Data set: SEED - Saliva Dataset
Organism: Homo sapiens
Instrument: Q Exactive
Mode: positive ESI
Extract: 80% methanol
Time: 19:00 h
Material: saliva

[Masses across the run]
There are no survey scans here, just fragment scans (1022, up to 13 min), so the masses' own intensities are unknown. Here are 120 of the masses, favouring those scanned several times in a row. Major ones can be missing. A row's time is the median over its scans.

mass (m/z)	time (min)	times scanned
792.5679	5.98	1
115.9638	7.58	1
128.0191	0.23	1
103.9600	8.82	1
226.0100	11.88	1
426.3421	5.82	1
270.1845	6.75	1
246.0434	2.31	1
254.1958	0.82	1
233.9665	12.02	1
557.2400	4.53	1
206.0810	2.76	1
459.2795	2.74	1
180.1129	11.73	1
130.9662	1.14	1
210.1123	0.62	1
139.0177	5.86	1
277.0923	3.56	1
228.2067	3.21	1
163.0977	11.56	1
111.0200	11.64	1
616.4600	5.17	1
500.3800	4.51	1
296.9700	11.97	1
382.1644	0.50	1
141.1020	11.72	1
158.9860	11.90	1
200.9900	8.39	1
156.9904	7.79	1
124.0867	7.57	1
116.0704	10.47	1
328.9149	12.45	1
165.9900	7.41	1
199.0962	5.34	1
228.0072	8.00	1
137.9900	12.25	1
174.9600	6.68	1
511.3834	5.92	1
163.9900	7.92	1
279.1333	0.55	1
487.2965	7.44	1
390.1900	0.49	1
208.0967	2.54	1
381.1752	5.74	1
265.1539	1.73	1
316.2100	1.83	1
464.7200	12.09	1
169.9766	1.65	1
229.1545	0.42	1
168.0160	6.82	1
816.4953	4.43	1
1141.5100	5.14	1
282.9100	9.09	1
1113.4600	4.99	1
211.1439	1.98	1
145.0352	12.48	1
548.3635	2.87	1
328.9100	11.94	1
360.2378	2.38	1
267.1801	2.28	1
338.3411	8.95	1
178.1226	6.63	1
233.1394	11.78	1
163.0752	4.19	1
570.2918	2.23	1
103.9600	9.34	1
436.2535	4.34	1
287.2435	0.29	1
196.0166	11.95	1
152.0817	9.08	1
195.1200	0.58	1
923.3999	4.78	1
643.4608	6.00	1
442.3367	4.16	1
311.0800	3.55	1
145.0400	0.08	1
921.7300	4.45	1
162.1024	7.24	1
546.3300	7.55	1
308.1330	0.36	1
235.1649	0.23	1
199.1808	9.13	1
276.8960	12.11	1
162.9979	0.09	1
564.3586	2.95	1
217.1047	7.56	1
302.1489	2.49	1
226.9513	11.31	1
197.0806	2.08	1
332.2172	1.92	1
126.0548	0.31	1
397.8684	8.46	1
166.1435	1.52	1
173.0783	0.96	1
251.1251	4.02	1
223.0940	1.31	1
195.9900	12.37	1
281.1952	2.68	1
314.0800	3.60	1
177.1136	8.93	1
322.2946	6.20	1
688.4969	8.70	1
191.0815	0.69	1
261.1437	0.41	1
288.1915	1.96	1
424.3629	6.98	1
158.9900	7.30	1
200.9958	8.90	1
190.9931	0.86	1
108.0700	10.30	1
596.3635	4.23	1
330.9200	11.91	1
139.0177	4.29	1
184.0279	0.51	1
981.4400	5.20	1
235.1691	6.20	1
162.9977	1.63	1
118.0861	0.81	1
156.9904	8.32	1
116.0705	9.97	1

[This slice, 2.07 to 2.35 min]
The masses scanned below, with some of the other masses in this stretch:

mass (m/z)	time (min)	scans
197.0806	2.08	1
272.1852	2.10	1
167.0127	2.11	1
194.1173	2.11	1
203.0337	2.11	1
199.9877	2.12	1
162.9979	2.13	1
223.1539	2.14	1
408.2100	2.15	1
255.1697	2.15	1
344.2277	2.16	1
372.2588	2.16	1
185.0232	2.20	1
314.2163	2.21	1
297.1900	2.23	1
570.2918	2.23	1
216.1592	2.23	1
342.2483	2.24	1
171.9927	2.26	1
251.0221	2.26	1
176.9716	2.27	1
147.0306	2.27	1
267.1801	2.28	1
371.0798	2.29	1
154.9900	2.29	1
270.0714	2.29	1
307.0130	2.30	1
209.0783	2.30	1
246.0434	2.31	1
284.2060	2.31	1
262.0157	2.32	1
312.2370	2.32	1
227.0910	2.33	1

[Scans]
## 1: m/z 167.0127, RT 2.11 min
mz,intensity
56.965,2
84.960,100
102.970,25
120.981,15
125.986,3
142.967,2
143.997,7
Reads as inorganic or metal-containing ion.

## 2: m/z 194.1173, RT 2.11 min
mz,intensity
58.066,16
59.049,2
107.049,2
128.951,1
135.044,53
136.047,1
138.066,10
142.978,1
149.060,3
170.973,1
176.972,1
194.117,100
Mass differences fit C3H9N to 135.044. [M]+ of C11H16NO2; best candidate, uncertain: (4-carboxyphenyl)methyl-trimethylazanium, C[N+](C)(C)Cc1ccc(C(=O)O)cc1.
Possible structures for C11H16NO2 [M]+ (probability):
(4-carboxyphenyl)methyl-trimethylazanium, C[N+](C)(C)Cc1ccc(C(=O)O)cc1 (55%)
(3-carboxyphenyl)methyl-trimethylazanium, C[N+](C)(C)Cc1cccc(C(=O)O)c1 (6%)
none of these (39%)

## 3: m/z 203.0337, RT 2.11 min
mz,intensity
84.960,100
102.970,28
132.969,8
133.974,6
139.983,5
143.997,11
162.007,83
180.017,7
Probably not a sample metabolite as such: calcium adduct ion, CaC5H11N2O4+.

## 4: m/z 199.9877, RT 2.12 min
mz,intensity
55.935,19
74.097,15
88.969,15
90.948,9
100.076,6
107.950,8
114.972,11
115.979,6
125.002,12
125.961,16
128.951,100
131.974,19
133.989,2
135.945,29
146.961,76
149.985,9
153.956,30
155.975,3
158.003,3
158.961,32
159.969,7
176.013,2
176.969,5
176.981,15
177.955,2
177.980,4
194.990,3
Reads as inorganic or metal-containing ion.

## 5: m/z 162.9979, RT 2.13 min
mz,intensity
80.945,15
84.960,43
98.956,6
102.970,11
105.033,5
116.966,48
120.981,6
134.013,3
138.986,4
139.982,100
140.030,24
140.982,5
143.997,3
Reads as inorganic or metal-containing ion. This scan alone may not settle the call.

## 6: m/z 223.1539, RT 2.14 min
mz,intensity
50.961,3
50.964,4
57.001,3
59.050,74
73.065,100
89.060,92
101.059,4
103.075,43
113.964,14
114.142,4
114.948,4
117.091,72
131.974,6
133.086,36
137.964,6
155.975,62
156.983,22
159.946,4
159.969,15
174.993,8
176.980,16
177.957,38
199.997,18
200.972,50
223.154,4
Fragment formulas: 117.091 C6H13O2+, 89.060 C4H9O2+, 73.065 C4H9O+, 59.050 C3H7O+. Ion C10H23O5+, likely [M+H]+ of C10H22O5; structure open. Class: Organooxygen compounds.

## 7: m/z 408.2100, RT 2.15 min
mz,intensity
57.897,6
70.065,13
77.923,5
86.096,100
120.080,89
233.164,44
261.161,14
Low-mass fragments fit 120.080 C8H10N+, 86.096 C5H12N+, 70.065 C4H8N+. Possible markers: 120.080 (phenylalanine immonium), 86.096 (leucine or isoleucine immonium). Candidate ion formulas, none certain: C18H31N3NaO6+, score 0.19. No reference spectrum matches.

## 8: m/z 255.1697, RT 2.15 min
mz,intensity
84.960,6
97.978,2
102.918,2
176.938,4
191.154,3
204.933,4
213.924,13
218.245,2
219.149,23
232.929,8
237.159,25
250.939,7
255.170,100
Assigned ions: 237.159 C13H21N2O2+, 219.149 C13H19N2O+. Ion formula C13H23N2O3+; adduct and structure open.

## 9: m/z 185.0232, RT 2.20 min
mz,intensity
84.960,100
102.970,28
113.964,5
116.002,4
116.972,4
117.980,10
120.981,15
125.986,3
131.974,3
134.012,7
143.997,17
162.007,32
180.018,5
Probably not a sample metabolite as such: calcium adduct ion, CaC5H9N2O3+.

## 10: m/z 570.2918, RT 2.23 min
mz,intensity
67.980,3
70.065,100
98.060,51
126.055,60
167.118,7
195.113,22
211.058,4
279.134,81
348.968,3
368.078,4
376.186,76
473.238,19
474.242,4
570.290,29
[M+H]+ of C29H39N5O7; probably O=C(O)C(Cc1ccc(O)cc1)NC(=O)C1CCCN1C(=O)C1CCCN1C(=O)C1CCCN1C(=O)C1CCCN1 or a near isomer. Class: Polypeptides.

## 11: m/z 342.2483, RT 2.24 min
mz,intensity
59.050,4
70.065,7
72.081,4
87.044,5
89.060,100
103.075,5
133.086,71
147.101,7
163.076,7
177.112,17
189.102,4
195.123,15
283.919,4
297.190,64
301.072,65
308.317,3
Mass differences fit C2H7N to 297.190. Ion C15H36NO7+, likely [M+NH4]+ of C15H32O7; structure open. This scan alone may not settle the call.

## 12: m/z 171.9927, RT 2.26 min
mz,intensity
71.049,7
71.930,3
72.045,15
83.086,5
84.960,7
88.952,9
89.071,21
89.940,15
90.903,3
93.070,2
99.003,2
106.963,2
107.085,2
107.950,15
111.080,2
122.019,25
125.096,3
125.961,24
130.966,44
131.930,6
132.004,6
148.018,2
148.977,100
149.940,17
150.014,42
Reads as inorganic or metal-containing ion.

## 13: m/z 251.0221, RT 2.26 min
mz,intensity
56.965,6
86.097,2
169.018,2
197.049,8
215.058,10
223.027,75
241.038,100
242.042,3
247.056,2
Reads as metal adduct ion.

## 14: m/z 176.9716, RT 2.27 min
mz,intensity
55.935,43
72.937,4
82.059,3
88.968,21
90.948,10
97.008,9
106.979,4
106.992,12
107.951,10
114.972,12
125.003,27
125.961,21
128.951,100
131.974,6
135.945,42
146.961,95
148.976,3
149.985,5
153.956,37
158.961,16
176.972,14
Reads as inorganic or metal-containing ion.

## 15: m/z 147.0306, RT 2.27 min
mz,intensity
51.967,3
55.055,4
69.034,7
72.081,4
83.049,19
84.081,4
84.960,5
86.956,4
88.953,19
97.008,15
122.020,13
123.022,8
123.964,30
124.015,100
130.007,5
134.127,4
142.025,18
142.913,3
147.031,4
Low-mass fragments fit 83.049 C5H7O+, 69.034 C4H5O+. No formula scored well. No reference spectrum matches.

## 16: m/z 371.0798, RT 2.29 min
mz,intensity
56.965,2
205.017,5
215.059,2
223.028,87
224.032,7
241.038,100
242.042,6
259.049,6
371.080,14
Reads as metal adduct ion.

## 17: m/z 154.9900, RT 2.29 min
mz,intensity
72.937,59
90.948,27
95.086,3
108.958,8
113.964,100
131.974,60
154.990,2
Reads as inorganic or metal-containing ion.

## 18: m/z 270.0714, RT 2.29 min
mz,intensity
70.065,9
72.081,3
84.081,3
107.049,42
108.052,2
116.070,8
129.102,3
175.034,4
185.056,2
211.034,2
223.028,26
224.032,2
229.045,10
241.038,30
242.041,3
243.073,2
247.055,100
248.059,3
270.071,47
Low-mass fragments fit 116.070 C5H10NO2+, 70.065 C4H8N+. No formula scored well. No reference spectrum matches.

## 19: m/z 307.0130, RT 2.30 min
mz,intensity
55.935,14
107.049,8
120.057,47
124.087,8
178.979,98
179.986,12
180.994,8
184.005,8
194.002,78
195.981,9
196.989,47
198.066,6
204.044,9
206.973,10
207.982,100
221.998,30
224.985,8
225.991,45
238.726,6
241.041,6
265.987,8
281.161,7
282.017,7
Low-mass fragments fit 107.049 C7H7O+. No formula scored well. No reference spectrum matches.

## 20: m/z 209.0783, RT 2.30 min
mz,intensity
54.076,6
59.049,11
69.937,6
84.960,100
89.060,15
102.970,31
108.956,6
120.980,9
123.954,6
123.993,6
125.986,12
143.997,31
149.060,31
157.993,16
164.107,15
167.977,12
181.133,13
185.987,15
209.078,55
Tentative composition C9H14NaO4+. This ion alone may not settle the call. Some main peaks are unassigned, so the spectrum may be mixed.

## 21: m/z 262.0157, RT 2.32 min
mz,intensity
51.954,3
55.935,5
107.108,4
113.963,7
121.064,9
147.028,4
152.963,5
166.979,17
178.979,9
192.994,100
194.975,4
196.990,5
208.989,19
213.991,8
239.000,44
Probably not a sample metabolite as such: iron adduct ion, FeC11H12NO3+. This scan alone may not settle the call.

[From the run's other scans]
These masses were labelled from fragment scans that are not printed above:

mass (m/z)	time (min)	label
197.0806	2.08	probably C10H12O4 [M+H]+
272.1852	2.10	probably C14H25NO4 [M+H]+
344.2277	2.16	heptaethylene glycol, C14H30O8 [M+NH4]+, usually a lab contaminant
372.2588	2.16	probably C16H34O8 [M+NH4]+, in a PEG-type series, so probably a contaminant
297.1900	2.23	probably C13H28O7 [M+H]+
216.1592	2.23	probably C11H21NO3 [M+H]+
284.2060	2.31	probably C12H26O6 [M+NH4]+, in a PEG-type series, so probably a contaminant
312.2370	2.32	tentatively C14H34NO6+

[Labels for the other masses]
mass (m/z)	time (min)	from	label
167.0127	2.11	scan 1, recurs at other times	probably an inorganic or metal-containing ion (perhaps background, or a peak's tail)
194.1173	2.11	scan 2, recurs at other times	tentatively (4-carboxyphenyl)methyl-trimethylazanium, C11H16NO2 [M]+, usually a lab contaminant (perhaps background, or a peak's tail)
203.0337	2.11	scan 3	probably a calcium adduct ion
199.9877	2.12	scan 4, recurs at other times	probably an inorganic or metal-containing ion (perhaps background, or a peak's tail)
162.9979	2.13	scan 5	probably an inorganic or metal-containing ion
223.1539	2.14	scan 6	probably C10H22O5 [M+H]+
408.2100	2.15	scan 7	unknown
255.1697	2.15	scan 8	C13H23N2O3+
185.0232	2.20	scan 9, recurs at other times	probably a calcium adduct ion (perhaps background, or a peak's tail)
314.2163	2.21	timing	probably [M+NH4]+ of the molecule that gives 297.1900 (C13H28O7)
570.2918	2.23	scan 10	likely O=C(O)C(Cc1ccc(O)cc1)NC(=O)C1CCCN1C(=O)C1CCCN1C(=O)C1CCCN1C(=O)C1CCCN1 or an isomer, C29H39N5O7 [M+H]+
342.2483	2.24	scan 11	probably C15H32O7 [M+NH4]+
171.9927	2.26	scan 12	probably an inorganic or metal-containing ion
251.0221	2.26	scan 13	probably a metal adduct ion
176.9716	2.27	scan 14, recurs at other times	probably an inorganic or metal-containing ion (perhaps background, or a peak's tail)
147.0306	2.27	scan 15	unknown
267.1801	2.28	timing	probably [M+H]+ of the molecule that gives 284.2060 (C12H26O6), in a PEG-type series, so probably a contaminant
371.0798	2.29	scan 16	probably a metal adduct ion
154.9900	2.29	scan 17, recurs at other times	probably an inorganic or metal-containing ion (perhaps background, or a peak's tail)
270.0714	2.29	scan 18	unknown
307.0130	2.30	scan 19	unknown
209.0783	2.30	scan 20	tentatively C9H14NaO4+ (the spectrum may be mixed)
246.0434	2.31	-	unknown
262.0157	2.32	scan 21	probably an iron adduct ion
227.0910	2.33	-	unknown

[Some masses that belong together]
- At 2.23 min, 2 masses probably come from one molecule, C13H28O7: 297.1900 [M+H]+ and 314.2163 [M+NH4]+.
- At 2.31 min, 2 masses probably come from one molecule, C12H26O6, in a PEG-type series, so probably a contaminant: 284.2060 [M+NH4]+ and 267.1801 [M+H]+.